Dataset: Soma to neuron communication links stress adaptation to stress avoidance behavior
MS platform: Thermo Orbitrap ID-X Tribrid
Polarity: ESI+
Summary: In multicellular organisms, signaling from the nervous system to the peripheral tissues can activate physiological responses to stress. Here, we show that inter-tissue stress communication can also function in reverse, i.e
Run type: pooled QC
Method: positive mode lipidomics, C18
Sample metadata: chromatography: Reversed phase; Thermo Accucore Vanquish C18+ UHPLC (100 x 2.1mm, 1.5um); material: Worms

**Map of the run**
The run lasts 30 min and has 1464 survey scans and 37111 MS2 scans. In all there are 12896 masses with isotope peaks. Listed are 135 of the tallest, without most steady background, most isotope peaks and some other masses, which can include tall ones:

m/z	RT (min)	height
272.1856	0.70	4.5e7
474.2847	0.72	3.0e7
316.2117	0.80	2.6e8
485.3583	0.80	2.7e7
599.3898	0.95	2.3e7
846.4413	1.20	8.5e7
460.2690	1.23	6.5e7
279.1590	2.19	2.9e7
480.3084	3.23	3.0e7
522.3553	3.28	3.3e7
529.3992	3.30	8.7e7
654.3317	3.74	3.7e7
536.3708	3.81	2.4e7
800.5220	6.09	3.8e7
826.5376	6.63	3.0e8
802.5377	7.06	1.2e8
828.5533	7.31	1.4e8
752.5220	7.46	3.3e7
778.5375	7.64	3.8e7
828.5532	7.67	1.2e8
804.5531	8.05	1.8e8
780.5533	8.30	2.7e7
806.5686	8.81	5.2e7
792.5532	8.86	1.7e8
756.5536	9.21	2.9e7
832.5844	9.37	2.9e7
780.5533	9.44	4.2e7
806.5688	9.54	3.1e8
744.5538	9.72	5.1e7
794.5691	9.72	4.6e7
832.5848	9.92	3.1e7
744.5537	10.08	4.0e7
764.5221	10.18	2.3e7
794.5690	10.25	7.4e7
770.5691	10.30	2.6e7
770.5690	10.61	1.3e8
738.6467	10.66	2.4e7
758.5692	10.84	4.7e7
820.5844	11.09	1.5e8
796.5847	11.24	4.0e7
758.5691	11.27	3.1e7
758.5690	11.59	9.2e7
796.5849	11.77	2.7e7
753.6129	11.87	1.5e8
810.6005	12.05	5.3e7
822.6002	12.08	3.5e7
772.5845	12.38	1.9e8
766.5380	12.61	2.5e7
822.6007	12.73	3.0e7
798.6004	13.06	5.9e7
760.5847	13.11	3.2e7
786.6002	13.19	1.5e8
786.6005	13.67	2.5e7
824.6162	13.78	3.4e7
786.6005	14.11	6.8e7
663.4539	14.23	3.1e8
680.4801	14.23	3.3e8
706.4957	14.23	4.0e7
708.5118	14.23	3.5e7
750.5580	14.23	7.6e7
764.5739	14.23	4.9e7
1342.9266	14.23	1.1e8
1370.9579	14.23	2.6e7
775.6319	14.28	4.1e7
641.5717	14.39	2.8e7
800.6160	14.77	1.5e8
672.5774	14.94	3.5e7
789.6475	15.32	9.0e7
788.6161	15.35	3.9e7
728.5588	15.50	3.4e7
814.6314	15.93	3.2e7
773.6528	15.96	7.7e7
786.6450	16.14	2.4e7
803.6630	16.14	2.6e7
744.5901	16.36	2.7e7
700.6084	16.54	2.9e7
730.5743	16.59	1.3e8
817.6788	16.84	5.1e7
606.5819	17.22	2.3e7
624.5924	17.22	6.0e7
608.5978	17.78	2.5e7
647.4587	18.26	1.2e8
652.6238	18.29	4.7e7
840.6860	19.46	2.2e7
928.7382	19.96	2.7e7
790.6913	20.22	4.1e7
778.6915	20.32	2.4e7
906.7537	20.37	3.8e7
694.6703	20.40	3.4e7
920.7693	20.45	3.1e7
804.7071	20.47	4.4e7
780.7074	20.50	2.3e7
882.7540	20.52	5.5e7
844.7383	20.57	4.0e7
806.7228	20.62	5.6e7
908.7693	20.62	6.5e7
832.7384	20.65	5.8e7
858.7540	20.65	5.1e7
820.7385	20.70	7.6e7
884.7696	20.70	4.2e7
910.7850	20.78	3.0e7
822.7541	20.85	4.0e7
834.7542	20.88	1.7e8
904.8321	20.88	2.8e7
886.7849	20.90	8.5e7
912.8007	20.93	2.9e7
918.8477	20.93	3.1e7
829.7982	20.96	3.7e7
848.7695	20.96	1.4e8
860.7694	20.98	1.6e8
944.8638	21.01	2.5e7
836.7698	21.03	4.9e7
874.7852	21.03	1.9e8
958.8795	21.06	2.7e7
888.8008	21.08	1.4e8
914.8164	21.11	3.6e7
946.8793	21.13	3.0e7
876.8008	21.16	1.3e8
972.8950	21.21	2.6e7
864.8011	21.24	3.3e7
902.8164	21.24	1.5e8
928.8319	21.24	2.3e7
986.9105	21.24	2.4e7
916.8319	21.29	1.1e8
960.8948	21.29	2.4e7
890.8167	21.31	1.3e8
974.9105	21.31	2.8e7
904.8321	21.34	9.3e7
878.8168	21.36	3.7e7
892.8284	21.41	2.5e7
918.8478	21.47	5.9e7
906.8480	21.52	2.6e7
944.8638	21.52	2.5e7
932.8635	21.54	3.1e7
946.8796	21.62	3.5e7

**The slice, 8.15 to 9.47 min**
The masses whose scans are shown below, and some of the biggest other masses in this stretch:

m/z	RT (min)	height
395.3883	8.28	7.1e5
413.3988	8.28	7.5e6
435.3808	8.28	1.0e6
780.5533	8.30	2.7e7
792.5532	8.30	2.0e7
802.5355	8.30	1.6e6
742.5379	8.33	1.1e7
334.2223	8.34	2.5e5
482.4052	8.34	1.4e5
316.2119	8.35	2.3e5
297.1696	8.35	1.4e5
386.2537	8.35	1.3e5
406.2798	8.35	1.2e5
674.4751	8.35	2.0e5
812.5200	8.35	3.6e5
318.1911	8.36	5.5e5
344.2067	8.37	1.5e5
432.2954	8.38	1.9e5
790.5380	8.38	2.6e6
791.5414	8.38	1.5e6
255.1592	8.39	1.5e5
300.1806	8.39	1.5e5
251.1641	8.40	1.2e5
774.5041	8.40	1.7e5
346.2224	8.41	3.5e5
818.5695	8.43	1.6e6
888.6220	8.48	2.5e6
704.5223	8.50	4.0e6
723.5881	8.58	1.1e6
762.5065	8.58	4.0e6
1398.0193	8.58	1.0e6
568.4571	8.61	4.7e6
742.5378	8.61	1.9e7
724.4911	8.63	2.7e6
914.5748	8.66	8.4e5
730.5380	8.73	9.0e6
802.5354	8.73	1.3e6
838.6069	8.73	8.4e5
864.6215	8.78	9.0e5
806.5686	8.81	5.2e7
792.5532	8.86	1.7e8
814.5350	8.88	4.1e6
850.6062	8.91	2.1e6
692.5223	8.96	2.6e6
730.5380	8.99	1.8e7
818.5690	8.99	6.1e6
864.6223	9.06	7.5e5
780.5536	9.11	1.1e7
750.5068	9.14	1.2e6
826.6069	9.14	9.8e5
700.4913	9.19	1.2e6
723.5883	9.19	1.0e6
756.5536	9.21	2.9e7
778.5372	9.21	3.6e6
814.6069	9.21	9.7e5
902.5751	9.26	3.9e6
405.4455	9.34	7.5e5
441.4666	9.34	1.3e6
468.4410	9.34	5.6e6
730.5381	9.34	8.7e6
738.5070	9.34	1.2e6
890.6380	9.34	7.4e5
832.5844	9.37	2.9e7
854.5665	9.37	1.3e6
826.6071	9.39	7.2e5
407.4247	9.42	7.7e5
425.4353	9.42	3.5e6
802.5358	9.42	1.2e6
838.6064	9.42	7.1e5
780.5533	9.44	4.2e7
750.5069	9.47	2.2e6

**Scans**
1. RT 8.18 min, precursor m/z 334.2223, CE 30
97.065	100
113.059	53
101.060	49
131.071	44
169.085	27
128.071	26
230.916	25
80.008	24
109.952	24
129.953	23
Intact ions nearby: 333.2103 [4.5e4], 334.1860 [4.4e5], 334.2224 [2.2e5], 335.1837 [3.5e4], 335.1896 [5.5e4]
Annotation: Composition C16H32NO6+; not identified further.
Peaks: 169.085 C9H13O3+; 131.071 C6H11O3+; 113.059 C6H9O2+; 101.060 C5H9O2+; 97.065 C6H9O+

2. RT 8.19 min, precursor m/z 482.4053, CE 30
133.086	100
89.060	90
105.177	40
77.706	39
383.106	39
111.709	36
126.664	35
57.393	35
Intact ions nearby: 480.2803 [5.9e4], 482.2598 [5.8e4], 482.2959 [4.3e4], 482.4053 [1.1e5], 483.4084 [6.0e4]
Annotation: Composition C25H56NO7+; not identified further. This scan alone may not settle the call. Much of the strong signal is not assigned to this ion.

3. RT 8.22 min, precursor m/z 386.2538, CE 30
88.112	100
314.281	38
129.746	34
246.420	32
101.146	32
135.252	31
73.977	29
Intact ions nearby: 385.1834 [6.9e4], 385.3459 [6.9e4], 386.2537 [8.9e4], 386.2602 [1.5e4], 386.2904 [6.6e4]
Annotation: Ion formula probably C20H36NO6+. This scan alone may not settle the call. Much of the strong signal is not assigned to this ion. The spectrum may be mixed.

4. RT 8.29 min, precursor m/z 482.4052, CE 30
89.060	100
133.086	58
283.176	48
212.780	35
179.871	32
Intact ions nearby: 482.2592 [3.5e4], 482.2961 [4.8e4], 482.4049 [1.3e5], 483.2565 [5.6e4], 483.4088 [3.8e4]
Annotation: C25H56NO7+; most likely C25H52O7 as [M+NH4]+. No structure assigned. This scan alone may not settle the call.
Ranked candidates for C25H52O7 [M+NH4]+: CCCCCCCCCCCCCOCCOCCOCCOCCOCCOCCO (0.25); CCCCCCCCCCCC(C)OCCOCCOCCOCCOCCOCCO (in silico) (0.05); none of these (0.70)

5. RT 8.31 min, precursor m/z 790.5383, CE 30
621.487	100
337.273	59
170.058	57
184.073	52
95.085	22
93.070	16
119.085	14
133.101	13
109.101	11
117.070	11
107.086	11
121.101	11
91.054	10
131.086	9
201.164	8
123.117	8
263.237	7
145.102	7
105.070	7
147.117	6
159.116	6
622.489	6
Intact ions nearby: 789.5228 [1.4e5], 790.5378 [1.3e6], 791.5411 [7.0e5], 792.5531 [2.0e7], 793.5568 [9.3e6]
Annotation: C45H77NO8P+; most likely C45H76NO8P as [M+H]+. No structure assigned. Class: Glycerophospholipids.
Peaks: 621.487 C41H65O4+; 337.273 C21H37O3+; 263.237 C18H31O+; 201.164 C15H21+; 184.073 C5H15NO4P+; 170.058 C4H13NO4P+; 159.116 C12H15+; 147.117 C11H15+; 145.102 C11H13+; 133.101 C10H13+; 131.086 C10H11+; 123.117 C9H15+; 121.101 C9H13+; 119.085 C9H11+; 117.070 C9H9+; 109.101 C8H13+; 107.086 C8H11+; 105.070 C8H9+; 95.085 C7H11+; 93.070 C7H9+; 91.054 C7H7+
Ranked candidates for C45H76NO8P [M+H]+: CCC=CCC=CCC=CCC=CCC=CCCCC(=O)OC(COC(=O)CCCCCCCC=CCC=CCCCCC)COP(=O)(O)OCCN(C)C (0.22); CCC=CCC=CCC=CCC=CCC=CCCCC(=O)OCC(COP(=O)(O)OCCN(C)C)OC(=O)CCCCCCCC=CCC=CCCCCC (0.17); none of these (0.61)

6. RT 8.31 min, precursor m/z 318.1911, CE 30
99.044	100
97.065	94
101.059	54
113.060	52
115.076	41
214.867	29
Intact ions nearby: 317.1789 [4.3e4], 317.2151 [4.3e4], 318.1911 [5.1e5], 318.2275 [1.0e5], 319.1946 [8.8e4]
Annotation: C15H28NO6+; most likely C15H24O6 as [M+NH4]+. No structure assigned.
Peaks: 115.076 C6H11O2+; 113.060 C6H9O2+; 101.059 C5H9O2+; 99.044 C5H7O2+; 97.065 C6H9O+

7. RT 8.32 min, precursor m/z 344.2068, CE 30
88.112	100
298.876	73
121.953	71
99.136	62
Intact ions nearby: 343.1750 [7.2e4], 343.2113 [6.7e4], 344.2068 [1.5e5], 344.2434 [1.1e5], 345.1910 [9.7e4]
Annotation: Ion formula probably C17H30NO6+. Another ion of the same compound would help confirm this. Much of the strong signal is not assigned to this ion. The spectrum may be mixed.

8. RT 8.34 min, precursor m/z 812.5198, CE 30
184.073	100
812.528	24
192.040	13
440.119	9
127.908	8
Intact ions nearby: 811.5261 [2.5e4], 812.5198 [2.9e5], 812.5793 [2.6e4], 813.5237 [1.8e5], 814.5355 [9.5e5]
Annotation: Comes out with scan 5, and the two masses fit one molecule, C45H76NO8P, as [M+H]+ there and [M+Na]+ here. That would make the ion C45H76NNaO8P+.
Peaks: 812.528 C45H76NNaO8P+ precursor; 192.040 C4H12NNaO4P+

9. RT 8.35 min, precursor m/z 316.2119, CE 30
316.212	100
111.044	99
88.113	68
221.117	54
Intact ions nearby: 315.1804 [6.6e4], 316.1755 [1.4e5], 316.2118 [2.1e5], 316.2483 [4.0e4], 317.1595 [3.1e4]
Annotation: Ion formula probably C16H30NO5+.
Peaks: 316.212 C16H30NO5+ precursor; 221.117 C13H17O3+; 111.044 C6H7O2+; 88.113 C5H14N+

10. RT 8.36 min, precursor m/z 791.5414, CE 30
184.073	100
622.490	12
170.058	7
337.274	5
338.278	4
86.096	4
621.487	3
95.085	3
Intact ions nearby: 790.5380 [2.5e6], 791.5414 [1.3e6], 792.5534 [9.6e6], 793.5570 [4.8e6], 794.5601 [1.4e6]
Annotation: [M+H]+ of C45H76NO8P; a weak lead is CCC=CCC=CCC=CCCCCCCCC(=O)OCC(COP(=O)(O)OCCN(C)C)OC(=O)CCCC=CCC=CCC=CCC=CCCCCC or something close to it. Class: Glycerophospholipids. What was isolated is the M+1 isotope of that ion.

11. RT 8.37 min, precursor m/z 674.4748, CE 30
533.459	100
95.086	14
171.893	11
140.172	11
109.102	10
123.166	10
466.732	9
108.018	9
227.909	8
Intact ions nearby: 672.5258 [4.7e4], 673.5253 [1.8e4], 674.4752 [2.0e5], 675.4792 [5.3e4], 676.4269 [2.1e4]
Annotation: Level 3: PE 31:2 | C36H68NO8P | [M+H]+.
Peaks: 95.086 C7H11+

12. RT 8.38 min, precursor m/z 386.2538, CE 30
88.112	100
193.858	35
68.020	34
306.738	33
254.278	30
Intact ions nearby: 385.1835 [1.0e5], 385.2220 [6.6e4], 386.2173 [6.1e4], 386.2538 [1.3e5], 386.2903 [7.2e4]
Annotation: Ion formula probably C20H36NO6+. This scan alone may not settle the call. Much of the strong signal is not assigned to this ion. The spectrum may be mixed.

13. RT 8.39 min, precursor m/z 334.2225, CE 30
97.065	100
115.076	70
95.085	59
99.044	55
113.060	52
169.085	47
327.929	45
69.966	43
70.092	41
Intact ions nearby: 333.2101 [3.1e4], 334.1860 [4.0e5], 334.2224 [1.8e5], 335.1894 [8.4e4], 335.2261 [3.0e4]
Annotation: Composition C16H32NO6+; not identified further.
Peaks: 169.085 C9H13O3+; 115.076 C6H11O2+; 113.060 C6H9O2+; 99.044 C5H7O2+; 97.065 C6H9O+; 95.085 C7H11+

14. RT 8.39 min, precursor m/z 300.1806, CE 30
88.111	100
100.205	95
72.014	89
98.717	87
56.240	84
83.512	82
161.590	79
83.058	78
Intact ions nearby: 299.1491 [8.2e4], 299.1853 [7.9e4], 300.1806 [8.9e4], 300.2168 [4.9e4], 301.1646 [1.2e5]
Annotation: Ion formula probably C15H26NO5+. Another ion of the same compound would help confirm this. Much of the strong signal is not assigned to this ion. The spectrum may be mixed.

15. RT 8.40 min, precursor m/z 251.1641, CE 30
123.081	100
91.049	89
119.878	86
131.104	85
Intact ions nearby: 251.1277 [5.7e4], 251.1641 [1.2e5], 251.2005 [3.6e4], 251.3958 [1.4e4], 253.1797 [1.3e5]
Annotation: Ion formula probably C15H23O3+. Much of the strong signal is not assigned to this ion.

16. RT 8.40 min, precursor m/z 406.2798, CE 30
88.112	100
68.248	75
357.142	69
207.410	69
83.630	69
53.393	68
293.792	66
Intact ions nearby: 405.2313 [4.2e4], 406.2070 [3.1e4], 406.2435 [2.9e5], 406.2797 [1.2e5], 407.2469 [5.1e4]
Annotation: Ion formula probably C20H40NO7+. This scan alone may not settle the call. Much of the strong signal is not assigned to this ion. The spectrum may be mixed.

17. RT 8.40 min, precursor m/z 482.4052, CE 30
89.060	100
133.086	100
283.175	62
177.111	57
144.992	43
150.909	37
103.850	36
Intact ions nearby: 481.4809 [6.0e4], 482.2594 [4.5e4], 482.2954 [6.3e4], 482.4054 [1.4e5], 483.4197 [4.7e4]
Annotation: [M+NH4]+ of C25H52O7; a weak lead is CCCCCCCCCCCCCOCCOCCOCCOCCOCCOCCO or something close to it. Class: Organooxygen compounds. The spectrum may be mixed.
Peaks: 283.175 C12H27O7+
Ranked candidates for C25H52O7 [M+NH4]+: CCCCCCCCCCCCCOCCOCCOCCOCCOCCOCCO (0.44); none of these (0.56)

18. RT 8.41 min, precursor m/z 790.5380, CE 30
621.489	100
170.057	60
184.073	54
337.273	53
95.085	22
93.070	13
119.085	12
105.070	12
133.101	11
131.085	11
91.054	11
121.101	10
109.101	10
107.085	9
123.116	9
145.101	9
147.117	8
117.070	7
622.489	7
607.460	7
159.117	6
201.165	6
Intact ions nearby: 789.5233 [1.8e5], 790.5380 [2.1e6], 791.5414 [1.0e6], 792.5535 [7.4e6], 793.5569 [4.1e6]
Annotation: C45H77NO8P+; most likely C45H76NO8P as [M+H]+. No structure assigned. Class: Glycerophospholipids.
Peaks: 337.273 C21H37O3+; 184.073 C5H15NO4P+; 170.057 C4H13NO4P+; 159.117 C12H15+; 147.117 C11H15+; 145.101 C11H13+; 133.101 C10H13+; 131.085 C10H11+; 123.116 C9H15+; 121.101 C9H13+; 119.085 C9H11+; 117.070 C9H9+; 109.101 C8H13+; 107.085 C8H11+; 105.070 C8H9+; 95.085 C7H11+; 93.070 C7H9+; 91.054 C7H7+
Ranked candidates for C45H76NO8P [M+H]+: CCC=CCC=CCC=CCC=CCC=CCCCC(=O)OC(COC(=O)CCCCCCCC=CCC=CCCCCC)COP(=O)(O)OCCN(C)C (0.22); CCC=CCC=CCC=CCC=CCC=CCCCC(=O)OCC(COP(=O)(O)OCCN(C)C)OC(=O)CCCCCCCC=CCC=CCCCCC (0.17); none of these (0.61)

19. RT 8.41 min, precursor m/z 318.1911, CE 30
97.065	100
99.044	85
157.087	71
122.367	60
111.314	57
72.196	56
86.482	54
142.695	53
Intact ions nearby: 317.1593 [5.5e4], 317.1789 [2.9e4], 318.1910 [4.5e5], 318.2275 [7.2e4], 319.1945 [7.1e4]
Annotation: Ion formula probably C15H28NO6+. Much of the strong signal is not assigned to this ion.

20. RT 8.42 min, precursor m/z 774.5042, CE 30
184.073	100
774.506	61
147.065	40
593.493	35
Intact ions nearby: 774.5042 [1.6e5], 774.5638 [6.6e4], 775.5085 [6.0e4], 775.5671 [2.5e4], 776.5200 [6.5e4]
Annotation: Ion formula probably C42H74NNaO8P+.
Peaks: 774.506 C42H74NNaO8P+ precursor; 593.493 C40H65O3+; 147.065 C6H11O4+

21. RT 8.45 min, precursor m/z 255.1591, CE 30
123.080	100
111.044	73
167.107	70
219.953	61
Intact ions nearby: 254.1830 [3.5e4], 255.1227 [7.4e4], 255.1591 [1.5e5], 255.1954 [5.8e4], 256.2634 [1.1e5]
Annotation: Ion formula probably C14H23O4+. The spectrum may be mixed.
Peaks: 123.080 C8H11O+; 111.044 C6H7O2+

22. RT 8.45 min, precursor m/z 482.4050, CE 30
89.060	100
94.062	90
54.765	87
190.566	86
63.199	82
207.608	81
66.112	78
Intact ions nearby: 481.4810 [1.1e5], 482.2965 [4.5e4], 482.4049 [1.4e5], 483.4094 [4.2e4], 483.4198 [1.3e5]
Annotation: Composition C25H56NO7+; not identified further. This scan alone may not settle the call. Much of the strong signal is not assigned to this ion.

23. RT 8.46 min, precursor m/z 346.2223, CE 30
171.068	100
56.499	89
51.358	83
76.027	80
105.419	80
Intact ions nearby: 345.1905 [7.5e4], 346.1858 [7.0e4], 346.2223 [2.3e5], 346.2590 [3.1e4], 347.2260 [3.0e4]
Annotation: Ion formula probably C17H32NO6+. This scan alone may not settle the call. Much of the strong signal is not assigned to this ion.

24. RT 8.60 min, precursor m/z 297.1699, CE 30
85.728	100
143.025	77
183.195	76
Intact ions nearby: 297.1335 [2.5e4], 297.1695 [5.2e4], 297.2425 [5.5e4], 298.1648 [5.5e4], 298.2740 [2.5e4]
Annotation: Ion formula probably C16H25O5+. Another ion of the same compound would help confirm this. Much of the strong signal is not assigned to this ion. The spectrum may be mixed.

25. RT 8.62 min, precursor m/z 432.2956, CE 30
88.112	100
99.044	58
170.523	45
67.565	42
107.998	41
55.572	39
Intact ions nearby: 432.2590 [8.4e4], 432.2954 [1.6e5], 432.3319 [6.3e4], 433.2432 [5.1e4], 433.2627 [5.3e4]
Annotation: Ion formula probably C22H42NO7+. This scan alone may not settle the call. Much of the strong signal is not assigned to this ion. The spectrum may be mixed.

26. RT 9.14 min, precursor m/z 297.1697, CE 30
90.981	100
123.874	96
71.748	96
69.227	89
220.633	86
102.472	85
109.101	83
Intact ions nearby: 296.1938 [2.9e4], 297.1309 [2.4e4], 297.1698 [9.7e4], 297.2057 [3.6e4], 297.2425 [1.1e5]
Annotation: Ion formula probably C16H25O5+. Another ion of the same compound would help confirm this. Much of the strong signal is not assigned to this ion. The spectrum may be mixed.

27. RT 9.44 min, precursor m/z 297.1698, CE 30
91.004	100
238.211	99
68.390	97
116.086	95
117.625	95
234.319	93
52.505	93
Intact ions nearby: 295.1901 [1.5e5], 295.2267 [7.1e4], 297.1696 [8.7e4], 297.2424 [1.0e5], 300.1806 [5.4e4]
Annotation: Ion formula probably C16H25O5+. Another ion of the same compound would help confirm this. Much of the strong signal is not assigned to this ion. The spectrum may be mixed.

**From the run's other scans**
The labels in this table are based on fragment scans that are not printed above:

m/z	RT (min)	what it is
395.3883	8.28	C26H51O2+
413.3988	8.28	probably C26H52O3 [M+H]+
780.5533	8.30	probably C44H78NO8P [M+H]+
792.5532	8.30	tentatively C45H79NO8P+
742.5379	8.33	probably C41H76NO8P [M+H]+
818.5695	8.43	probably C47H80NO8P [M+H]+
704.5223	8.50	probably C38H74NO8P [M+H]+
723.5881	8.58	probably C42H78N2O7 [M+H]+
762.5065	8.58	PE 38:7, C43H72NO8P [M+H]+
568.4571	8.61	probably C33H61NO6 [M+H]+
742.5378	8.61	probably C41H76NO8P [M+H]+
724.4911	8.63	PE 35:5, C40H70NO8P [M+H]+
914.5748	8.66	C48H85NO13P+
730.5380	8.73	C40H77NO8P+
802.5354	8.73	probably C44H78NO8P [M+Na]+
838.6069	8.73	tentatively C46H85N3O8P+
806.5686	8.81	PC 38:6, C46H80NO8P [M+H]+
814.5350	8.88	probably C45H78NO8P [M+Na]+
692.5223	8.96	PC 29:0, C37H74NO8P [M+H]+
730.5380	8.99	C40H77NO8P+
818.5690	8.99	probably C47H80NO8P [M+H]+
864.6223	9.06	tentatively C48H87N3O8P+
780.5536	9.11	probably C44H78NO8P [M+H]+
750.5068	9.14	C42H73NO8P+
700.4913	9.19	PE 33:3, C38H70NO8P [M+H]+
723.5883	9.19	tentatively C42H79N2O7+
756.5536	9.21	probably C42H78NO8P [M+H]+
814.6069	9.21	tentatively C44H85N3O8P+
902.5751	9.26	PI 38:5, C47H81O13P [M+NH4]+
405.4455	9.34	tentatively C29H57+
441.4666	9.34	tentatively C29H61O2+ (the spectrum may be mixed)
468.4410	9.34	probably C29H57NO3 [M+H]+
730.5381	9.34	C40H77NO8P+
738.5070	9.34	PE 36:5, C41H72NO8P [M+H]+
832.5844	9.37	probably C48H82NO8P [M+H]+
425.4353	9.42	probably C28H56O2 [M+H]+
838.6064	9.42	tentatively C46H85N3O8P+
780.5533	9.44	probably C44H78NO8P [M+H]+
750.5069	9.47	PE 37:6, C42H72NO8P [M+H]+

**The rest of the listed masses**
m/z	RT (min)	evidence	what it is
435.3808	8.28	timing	probably [M+Na]+ of the molecule that gives 413.3988 (C26H52O3)
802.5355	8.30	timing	probably [M+Na]+ of the molecule that gives 780.5533 (C44H78NO8P)
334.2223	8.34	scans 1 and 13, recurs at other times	C16H32NO6+ (perhaps background, or a peak's tail)
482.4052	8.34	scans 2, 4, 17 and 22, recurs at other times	tentatively CCCCCCCCCCCCCOCCOCCOCCOCCOCCOCCO or an isomer, C25H52O7 [M+NH4]+ (the spectrum may be mixed), usually a lab contaminant (perhaps background, or a peak's tail)
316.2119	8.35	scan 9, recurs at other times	tentatively C16H30NO5+ (perhaps background, or a peak's tail)
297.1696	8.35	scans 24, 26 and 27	tentatively C16H25O5+ (the spectrum may be mixed)
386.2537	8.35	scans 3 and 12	tentatively C20H36NO6+ (the spectrum may be mixed)
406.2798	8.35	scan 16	tentatively C20H40NO7+ (the spectrum may be mixed)
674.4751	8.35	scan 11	PE 31:2, C36H68NO8P [M+H]+
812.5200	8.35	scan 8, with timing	probably [M+Na]+ of the molecule that gives 790.5380 (C45H76NO8P)
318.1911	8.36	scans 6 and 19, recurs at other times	probably C15H24O6 [M+NH4]+ (perhaps background, or a peak's tail)
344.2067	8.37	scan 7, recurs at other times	tentatively C17H30NO6+ (the spectrum may be mixed) (perhaps background, or a peak's tail)
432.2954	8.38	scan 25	tentatively C22H42NO7+ (the spectrum may be mixed)
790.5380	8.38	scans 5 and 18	probably C45H76NO8P [M+H]+
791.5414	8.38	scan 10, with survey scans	probably an isotope peak of 790.5380
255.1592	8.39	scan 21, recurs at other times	tentatively C14H23O4+ (the spectrum may be mixed) (perhaps background, or a peak's tail)
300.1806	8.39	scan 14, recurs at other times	tentatively C15H26NO5+ (the spectrum may be mixed) (perhaps background, or a peak's tail)
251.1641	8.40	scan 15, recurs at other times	tentatively C15H23O3+ (the spectrum may be mixed) (perhaps background, or a peak's tail)
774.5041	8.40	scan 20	tentatively C42H74NNaO8P+
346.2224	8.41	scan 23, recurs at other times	tentatively C17H32NO6+ (the spectrum may be mixed) (perhaps background, or a peak's tail)
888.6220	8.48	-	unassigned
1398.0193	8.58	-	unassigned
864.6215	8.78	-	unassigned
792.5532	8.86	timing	probably [M+H]+ of the molecule that gives 814.5350 (C45H78NO8P)
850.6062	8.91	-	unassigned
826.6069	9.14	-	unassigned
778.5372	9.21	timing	probably [M+Na]+ of the molecule that gives 756.5536 (C42H78NO8P)
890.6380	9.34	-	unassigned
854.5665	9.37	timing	probably [M+Na]+ of the molecule that gives 832.5844 (C48H82NO8P)
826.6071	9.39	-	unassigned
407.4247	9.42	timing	probably [M+H-H2O]+ of the molecule that gives 425.4353 (C28H56O2)
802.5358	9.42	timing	probably [M+Na]+ of the molecule that gives 780.5533 (C44H78NO8P)

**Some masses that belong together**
- At 8.28 min, 2 masses probably come from one molecule, C26H52O3: 413.3988 [M+H]+ and 435.3808 [M+Na]+.
- At 8.30 min, 2 masses probably come from one molecule, C44H78NO8P: 780.5533 [M+H]+ and 802.5355 [M+Na]+.
- At 8.38 min, 2 masses probably come from one molecule, C45H76NO8P: 790.5380 [M+H]+ and 812.5200 [M+Na]+.
- At 8.88 min, 2 masses probably come from one molecule, C45H78NO8P: 814.5350 [M+Na]+ and 792.5532 [M+H]+.
- At 9.21 min, 2 masses probably come from one molecule, C42H78NO8P: 756.5536 [M+H]+ and 778.5372 [M+Na]+.
- At 9.37 min, 2 masses probably come from one molecule, C48H82NO8P: 832.5844 [M+H]+ and 854.5665 [M+Na]+.
- At 9.42 min, 2 masses probably come from one molecule, C28H56O2: 425.4353 [M+H]+ and 407.4247 [M+H-H2O]+.
- At 9.44 min, 2 masses probably come from one molecule, C44H78NO8P: 780.5533 [M+H]+ and 802.5358 [M+Na]+.